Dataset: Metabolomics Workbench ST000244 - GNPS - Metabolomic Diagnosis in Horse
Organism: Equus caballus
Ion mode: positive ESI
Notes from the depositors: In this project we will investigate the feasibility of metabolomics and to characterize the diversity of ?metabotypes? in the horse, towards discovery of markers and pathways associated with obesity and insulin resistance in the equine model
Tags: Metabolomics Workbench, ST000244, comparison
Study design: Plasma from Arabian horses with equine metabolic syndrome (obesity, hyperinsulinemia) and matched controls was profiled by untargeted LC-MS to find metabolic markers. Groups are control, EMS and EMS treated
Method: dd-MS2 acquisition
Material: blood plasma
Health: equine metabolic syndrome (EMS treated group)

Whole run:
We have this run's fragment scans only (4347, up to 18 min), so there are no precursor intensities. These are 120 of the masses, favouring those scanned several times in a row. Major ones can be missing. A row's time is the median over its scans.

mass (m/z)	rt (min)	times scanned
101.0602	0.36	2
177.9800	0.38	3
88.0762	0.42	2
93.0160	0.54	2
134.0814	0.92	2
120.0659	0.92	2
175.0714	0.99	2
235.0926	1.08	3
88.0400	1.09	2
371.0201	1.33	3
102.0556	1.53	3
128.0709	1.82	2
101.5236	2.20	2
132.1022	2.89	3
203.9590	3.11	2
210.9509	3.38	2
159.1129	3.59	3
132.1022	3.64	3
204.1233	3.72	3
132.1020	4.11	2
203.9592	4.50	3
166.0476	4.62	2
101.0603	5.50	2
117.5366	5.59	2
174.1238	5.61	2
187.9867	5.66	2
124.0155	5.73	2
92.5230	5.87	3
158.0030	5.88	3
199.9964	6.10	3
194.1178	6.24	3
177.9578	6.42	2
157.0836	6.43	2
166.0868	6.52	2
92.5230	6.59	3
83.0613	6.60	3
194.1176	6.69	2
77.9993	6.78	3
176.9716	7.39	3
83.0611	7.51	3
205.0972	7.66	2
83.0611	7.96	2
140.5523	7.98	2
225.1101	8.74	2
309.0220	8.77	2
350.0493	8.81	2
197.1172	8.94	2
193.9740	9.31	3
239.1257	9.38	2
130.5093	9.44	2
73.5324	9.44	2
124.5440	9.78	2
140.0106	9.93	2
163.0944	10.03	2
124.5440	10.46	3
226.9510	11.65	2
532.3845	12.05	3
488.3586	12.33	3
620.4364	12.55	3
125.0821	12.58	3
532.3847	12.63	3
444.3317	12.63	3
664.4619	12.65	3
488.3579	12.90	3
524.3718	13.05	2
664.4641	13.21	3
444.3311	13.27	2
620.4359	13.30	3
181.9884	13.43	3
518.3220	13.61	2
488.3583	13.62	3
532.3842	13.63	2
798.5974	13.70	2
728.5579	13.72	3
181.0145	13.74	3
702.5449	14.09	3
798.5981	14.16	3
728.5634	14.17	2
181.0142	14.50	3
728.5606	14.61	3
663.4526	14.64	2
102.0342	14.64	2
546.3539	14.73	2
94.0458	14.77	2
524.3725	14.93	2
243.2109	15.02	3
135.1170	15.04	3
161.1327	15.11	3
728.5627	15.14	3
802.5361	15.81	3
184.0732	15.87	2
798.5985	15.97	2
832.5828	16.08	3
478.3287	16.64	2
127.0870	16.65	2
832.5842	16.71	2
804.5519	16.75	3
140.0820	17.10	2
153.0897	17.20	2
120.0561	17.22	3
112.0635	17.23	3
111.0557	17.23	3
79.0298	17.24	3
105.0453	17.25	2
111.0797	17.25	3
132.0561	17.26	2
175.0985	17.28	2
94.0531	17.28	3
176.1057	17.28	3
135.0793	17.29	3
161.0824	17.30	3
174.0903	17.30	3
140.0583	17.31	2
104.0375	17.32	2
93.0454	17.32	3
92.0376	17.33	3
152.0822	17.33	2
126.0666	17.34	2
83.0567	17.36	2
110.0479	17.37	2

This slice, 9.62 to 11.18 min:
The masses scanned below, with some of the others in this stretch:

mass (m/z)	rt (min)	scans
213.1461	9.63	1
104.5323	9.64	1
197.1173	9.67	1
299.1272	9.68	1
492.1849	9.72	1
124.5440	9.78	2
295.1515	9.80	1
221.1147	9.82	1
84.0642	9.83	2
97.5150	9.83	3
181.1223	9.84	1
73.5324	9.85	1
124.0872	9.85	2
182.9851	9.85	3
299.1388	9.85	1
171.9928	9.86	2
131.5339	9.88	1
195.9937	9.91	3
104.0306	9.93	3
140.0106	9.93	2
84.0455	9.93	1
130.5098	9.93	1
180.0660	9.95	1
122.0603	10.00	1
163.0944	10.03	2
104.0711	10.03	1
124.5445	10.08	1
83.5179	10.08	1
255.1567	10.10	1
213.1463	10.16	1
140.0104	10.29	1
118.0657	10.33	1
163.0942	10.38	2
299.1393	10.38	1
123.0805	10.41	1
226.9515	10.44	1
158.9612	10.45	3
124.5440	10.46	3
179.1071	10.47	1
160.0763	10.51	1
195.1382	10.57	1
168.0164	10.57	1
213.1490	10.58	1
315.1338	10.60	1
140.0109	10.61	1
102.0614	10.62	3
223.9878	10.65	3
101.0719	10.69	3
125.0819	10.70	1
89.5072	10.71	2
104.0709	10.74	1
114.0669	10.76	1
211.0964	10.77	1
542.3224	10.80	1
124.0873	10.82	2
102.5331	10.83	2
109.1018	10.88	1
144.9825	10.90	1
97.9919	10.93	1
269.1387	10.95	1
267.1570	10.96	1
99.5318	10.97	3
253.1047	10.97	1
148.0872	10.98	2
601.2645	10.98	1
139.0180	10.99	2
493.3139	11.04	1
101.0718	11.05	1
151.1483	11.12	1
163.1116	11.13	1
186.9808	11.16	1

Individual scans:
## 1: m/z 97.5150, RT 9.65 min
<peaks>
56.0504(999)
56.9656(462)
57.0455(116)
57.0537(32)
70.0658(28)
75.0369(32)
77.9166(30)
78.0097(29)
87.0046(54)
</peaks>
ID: No annotation.

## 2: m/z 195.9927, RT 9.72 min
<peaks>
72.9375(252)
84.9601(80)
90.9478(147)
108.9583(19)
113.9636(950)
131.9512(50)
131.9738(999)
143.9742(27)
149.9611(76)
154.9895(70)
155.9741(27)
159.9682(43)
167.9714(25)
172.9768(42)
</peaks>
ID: Likely inorganic or metal-containing ion. Estimated probability 0.80.

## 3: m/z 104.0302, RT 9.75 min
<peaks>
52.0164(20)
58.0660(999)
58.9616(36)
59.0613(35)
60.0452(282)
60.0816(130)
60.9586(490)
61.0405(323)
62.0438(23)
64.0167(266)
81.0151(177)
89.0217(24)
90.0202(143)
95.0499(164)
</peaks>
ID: No annotation.

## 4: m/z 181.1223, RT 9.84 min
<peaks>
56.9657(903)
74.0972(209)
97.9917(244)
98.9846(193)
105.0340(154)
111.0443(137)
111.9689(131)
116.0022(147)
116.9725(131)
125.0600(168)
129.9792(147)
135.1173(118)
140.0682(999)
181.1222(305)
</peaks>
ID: Tentative composition C11H17O2+. This spectrum alone may not be enough to confirm it. Much of the strong signal is not assigned to this ion.

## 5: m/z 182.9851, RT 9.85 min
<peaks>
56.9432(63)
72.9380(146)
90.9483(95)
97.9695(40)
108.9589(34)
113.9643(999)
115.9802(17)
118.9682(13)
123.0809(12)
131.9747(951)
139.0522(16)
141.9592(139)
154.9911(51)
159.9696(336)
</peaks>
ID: Likely inorganic or metal-containing ion. Estimated probability 0.80.

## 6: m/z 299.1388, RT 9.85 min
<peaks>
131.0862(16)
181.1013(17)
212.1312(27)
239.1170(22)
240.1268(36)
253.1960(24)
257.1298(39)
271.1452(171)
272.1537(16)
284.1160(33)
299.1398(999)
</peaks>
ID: Likely metal adduct ion. Estimated probability 0.61.

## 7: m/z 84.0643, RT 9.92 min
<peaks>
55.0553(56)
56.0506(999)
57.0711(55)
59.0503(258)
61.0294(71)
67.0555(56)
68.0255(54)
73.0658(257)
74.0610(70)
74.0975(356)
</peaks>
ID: No confident match or formula.

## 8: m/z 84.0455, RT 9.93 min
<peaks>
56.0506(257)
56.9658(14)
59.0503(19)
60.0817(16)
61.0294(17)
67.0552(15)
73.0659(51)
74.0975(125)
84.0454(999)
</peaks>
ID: Losses from the precursor: CO to 56.0506. Low-mass fragments fit 56.0506 C3H6N+.

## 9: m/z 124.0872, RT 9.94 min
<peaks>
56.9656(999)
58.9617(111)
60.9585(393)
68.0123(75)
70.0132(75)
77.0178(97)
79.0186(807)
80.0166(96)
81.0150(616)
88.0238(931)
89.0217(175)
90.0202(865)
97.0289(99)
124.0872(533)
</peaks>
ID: Tentative composition C6H10N3+. Much of the strong signal is not assigned to this ion.

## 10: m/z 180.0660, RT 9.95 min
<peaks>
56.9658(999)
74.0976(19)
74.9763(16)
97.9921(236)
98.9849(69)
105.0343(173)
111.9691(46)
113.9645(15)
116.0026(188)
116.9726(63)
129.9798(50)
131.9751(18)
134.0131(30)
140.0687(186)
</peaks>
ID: Tentative composition C9H10NO3+. Much of the strong signal is not assigned to this ion.

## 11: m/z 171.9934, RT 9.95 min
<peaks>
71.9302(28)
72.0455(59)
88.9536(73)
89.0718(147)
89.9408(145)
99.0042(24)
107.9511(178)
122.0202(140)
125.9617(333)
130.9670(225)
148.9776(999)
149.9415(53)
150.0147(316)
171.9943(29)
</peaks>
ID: Likely inorganic or metal-containing ion. Estimated probability 0.80.

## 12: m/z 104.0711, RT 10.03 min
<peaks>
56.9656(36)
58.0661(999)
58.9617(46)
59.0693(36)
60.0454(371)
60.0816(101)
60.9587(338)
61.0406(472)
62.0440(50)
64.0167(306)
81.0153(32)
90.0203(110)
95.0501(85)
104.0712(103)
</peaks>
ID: Ion C4H10NO2+, likely [M+H]+ of C4H9NO2; structure open. Estimated probability 0.99.
Assigned peaks:
  104.0712 C4H10NO2+ precursor
  60.0816 C3H10N+
  60.0454 C2H6NO+
  58.0661 C3H8N+
Chance of each structure for C4H9NO2 [M+H]+:
  2-aminobutyric acid, CCC(N)C(=O)O: 0.23
  Dimethylglycine, CN(C)CC(=O)O: 0.05
  N-Methyl-alanine, CNC(C)C(=O)O: 0.04
  N-Ethylglycine, CCNCC(=O)O: 0.04
  something else: 0.64

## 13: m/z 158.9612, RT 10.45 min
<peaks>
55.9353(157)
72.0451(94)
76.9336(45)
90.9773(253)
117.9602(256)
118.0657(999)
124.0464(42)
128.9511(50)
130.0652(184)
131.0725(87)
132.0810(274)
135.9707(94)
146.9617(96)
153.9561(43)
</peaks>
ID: No annotation.

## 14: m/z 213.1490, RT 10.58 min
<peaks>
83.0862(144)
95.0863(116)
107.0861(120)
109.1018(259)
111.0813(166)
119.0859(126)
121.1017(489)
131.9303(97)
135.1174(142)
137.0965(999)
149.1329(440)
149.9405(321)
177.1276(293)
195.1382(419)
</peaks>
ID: Ion formula C12H21O3+; adduct and structure open. Estimated probability 1.00.
Assigned peaks:
  195.1382 C12H19O2+
  177.1276 C12H17O+
  149.1329 C11H17+
  137.0965 C9H13O+
  135.1174 C10H15+
  121.1017 C9H13+
  119.0859 C9H11+
  111.0813 C7H11O+
  109.1018 C8H13+
  107.0861 C8H11+
  95.0863 C7H11+
  83.0862 C6H11+

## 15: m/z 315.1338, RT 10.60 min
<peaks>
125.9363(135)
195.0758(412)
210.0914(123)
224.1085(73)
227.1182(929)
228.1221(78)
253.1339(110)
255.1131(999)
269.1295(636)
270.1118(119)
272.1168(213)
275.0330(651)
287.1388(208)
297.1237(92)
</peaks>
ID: Ion C17H19N2O4+, likely [M+H]+ of C17H18N2O4; structure open. Estimated probability 0.91.
Assigned peaks:
  297.1237 C17H17N2O3+
  287.1388 C16H19N2O3+
  272.1168 C15H16N2O3+•
  270.1118 C16H16NO3+
  269.1295 C16H17N2O2+
  255.1131 C15H15N2O2+
  253.1339 C16H17N2O+
  227.1182 C14H15N2O+
  224.1085 C15H14NO+
  210.0914 C14H12NO+
  195.0758 C9H11N2O3+
Chance of each structure for C17H18N2O4 [M+H]+:
  C=CC1=C(C)C(=O)NC1=Cc1[nH]c(C=O)c(CCC(=O)O)c1C: 0.18
  C=CC1=C(C)C(=Cc2[nH]c(C=O)c(CCC(=O)O)c2C)NC1=O: 0.09
  something else: 0.73

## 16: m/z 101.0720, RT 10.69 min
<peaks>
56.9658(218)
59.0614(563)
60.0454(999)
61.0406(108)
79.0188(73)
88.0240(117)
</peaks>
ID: Ion formula C4H9N2O+; adduct and structure open. Estimated probability 1.00.
Assigned peaks:
  60.0454 C2H6NO+
  59.0614 C2H7N2+

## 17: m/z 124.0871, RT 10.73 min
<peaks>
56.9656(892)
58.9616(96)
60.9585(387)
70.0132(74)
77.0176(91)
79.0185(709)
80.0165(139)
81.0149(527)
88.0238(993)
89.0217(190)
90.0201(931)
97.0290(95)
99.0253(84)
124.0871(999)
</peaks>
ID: Tentative composition C6H10N3+. A better scan would help confirm this. Much of the strong signal is not assigned to this ion.

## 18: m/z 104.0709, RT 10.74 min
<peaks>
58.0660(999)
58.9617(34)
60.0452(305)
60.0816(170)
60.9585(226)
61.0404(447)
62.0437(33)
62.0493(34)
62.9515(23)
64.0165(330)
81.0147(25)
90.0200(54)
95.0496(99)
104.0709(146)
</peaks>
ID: Ion C4H10NO2+, likely [M+H]+ of C4H9NO2; structure open. Estimated probability 0.99.
Assigned peaks:
  104.0709 C4H10NO2+ precursor
  60.0816 C3H10N+
  60.0452 C2H6NO+
  58.0660 C3H8N+
Chance of each structure for C4H9NO2 [M+H]+:
  2-aminobutyric acid, CCC(N)C(=O)O: 0.13
  Dimethylglycine, CN(C)CC(=O)O: 0.05
  N-Methyl-alanine, CNC(C)C(=O)O: 0.04
  N-Ethylglycine, CCNCC(=O)O: 0.04
  something else: 0.74

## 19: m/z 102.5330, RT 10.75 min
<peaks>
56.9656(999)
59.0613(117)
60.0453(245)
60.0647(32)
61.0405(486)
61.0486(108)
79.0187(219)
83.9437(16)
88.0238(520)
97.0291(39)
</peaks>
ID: Unassigned.

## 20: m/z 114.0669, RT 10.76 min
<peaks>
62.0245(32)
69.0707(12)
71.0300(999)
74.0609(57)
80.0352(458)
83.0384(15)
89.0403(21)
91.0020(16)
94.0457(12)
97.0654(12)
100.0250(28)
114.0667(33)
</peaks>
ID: Tentative composition C4H8N3O+. Much of the strong signal is not assigned to this ion.

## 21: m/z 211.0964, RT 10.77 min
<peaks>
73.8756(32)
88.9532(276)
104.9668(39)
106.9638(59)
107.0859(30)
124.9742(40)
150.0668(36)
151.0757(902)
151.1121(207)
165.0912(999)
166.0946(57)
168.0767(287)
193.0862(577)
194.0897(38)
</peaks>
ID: Ion C11H15O4+, likely [M+H]+ of C11H14O4; structure open. Estimated probability 0.96. Likely class: Phenylpropanoic acids.
Assigned peaks:
  193.0862 C11H13O3+
  165.0912 C10H13O2+
  151.0757 C9H11O2+
Chance of each structure for C11H14O4 [M+H]+:
  3-(3,5-dimethoxyphenyl)propanoic acid, COc1cc(CCC(=O)O)cc(OC)c1: 0.38
  something else: 0.62

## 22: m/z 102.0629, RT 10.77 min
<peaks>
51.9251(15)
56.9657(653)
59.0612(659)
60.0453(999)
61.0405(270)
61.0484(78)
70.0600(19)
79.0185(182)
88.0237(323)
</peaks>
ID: No annotation.

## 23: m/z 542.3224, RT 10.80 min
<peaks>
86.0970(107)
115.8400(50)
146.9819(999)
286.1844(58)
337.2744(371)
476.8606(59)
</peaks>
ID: Ion C26H50NNaO7P+, likely [M+Na]+ of C26H50NO7P; structure open. A better scan would help confirm this. Estimated probability 0.76.
Assigned peaks:
  146.9819 C2H5NaO4P+
  86.0970 C5H12N+

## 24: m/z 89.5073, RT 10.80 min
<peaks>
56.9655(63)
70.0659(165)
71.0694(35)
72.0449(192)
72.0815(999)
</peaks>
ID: Unassigned.

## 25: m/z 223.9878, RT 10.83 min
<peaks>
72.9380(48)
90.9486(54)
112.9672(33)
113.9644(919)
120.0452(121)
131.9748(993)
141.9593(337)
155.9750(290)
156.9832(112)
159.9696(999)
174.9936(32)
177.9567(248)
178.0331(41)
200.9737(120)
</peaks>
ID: Likely inorganic or metal-containing ion. Estimated probability 0.80.

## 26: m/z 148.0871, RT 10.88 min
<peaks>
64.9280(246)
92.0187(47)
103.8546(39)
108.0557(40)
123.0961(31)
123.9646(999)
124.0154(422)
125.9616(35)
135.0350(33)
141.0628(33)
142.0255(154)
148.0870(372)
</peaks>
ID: Tentative composition C8H10N3+. Another ion of the same compound would help confirm this. Much of the strong signal is not assigned to this ion.

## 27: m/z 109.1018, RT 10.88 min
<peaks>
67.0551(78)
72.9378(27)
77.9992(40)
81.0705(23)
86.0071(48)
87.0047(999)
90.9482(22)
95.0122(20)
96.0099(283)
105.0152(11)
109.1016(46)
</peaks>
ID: Tentative composition C8H13+. May be an in-source fragment. Much of the strong signal is not assigned to this ion.

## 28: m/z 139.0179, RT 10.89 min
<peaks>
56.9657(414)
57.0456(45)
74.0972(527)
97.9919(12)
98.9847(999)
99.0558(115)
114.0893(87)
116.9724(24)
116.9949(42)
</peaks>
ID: Likely inorganic or metal-containing ion. Estimated probability 0.80.

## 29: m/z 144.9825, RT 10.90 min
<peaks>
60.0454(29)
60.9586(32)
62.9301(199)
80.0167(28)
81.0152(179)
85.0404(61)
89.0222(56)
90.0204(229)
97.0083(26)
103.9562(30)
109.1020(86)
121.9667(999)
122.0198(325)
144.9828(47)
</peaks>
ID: Likely inorganic or metal-containing ion. Estimated probability 0.80.

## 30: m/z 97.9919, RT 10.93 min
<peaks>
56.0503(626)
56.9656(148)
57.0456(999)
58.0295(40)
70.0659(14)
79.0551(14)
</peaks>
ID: Unassigned.

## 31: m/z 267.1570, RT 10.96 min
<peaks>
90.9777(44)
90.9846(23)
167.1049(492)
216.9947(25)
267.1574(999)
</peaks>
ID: Ion formula C13H24NaO4+; adduct and structure open. Estimated probability 0.93.
Assigned peaks:
  267.1574 C13H24NaO4+ precursor
  167.1049 C8H16NaO2+

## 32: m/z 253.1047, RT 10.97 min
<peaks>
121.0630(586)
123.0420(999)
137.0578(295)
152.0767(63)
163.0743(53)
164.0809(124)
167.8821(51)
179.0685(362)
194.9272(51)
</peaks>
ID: Tentative composition C11H18NaO5+. Estimated probability 0.64.
Assigned peaks:
  179.0685 C8H12NaO3+
  163.0743 C8H12NaO2+
  137.0578 C6H10NaO2+
  123.0420 C5H8NaO2+
  121.0630 C6H10NaO+

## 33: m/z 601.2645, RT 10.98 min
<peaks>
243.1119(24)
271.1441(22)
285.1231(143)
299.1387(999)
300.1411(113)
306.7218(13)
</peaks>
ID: Ion formula C33H37N4O7+; adduct and structure open. Estimated probability 0.95. Likely class: Tetrapyrroles and derivatives.
Assigned peaks:
  299.1387 C17H19N2O3+
  285.1231 C16H17N2O3+

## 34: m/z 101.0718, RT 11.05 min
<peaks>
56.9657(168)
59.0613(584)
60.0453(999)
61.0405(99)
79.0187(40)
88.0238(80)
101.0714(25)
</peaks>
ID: Ion formula C4H9N2O+; adduct and structure open. Estimated probability 1.00.
Assigned peaks:
  101.0714 C4H9N2O+ precursor
  60.0453 C2H6NO+
  59.0613 C2H7N2+

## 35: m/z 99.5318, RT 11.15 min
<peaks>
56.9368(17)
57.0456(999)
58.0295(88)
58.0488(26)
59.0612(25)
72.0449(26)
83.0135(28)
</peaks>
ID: Unknown.

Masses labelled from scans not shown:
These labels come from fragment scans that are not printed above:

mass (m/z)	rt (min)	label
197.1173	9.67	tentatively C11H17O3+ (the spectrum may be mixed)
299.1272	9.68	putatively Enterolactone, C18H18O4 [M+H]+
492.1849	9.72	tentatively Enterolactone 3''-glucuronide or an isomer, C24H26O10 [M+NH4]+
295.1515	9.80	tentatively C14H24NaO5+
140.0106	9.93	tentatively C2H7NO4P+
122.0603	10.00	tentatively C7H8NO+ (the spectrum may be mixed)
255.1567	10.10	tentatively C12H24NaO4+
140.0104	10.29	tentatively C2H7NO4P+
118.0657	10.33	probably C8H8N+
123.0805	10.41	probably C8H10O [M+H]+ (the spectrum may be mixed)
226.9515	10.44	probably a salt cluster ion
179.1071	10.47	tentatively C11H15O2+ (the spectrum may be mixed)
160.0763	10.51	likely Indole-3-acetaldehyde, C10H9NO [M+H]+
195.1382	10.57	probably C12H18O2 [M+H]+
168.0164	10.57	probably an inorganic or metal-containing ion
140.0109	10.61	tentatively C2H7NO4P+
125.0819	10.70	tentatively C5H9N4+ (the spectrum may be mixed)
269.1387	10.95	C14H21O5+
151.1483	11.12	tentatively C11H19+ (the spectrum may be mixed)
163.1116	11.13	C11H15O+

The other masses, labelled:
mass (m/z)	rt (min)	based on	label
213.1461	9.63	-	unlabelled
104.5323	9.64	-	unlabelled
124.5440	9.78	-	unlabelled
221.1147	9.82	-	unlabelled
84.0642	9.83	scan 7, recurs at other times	unlabelled (perhaps background, or a peak's tail)
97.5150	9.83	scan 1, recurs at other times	unlabelled (perhaps background, or a peak's tail)
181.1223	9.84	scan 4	tentatively C11H17O2+ (the spectrum may be mixed)
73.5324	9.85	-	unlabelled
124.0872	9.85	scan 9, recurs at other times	tentatively C6H10N3+ (the spectrum may be mixed) (perhaps background, or a peak's tail)
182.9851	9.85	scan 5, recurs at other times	probably an inorganic or metal-containing ion (perhaps background, or a peak's tail)
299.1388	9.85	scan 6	probably a metal adduct ion
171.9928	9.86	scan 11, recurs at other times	probably an inorganic or metal-containing ion (perhaps background, or a peak's tail)
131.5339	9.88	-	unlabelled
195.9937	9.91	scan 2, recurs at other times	probably an inorganic or metal-containing ion (perhaps background, or a peak's tail)
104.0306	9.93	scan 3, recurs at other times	unlabelled (perhaps background, or a peak's tail)
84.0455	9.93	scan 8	unlabelled
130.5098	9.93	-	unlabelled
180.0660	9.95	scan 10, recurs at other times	tentatively C9H10NO3+ (the spectrum may be mixed) (perhaps background, or a peak's tail)
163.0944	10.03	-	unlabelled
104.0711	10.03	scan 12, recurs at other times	probably C4H9NO2 [M+H]+ (perhaps background, or a peak's tail)
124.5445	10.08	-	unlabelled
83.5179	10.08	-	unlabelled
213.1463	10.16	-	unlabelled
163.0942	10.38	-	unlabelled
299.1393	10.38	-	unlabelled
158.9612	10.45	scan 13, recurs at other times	unlabelled (perhaps background, or a peak's tail)
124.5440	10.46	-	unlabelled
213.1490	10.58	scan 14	C12H21O3+
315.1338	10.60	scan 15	probably C17H18N2O4 [M+H]+
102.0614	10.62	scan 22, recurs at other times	unlabelled (perhaps background, or a peak's tail)
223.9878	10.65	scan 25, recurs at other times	probably an inorganic or metal-containing ion (perhaps background, or a peak's tail)
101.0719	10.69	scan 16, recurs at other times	C4H9N2O+ (perhaps background, or a peak's tail)
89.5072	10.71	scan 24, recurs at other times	unlabelled (perhaps background, or a peak's tail)
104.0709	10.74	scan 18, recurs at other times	probably C4H9NO2 [M+H]+ (perhaps background, or a peak's tail)
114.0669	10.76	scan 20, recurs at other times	tentatively C4H8N3O+ (the spectrum may be mixed) (perhaps background, or a peak's tail)
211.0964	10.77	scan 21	probably C11H14O4 [M+H]+
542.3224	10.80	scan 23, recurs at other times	probably C26H50NO7P [M+Na]+ (perhaps background, or a peak's tail)
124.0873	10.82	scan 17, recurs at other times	tentatively C6H10N3+ (the spectrum may be mixed) (perhaps background, or a peak's tail)
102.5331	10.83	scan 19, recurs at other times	unlabelled (perhaps background, or a peak's tail)
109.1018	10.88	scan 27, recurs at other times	tentatively C8H13+ (the spectrum may be mixed) (perhaps background, or a peak's tail)
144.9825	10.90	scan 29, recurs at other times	probably an inorganic or metal-containing ion (perhaps background, or a peak's tail)
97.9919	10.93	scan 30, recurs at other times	unlabelled (perhaps background, or a peak's tail)
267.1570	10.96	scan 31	C13H24NaO4+
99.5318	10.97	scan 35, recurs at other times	unlabelled (perhaps background, or a peak's tail)
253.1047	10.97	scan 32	tentatively C11H18NaO5+
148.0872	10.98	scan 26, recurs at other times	tentatively C8H10N3+ (the spectrum may be mixed) (perhaps background, or a peak's tail)
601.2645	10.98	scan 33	C33H37N4O7+
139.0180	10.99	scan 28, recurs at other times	probably an inorganic or metal-containing ion (perhaps background, or a peak's tail)
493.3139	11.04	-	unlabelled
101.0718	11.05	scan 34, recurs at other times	C4H9N2O+ (perhaps background, or a peak's tail)
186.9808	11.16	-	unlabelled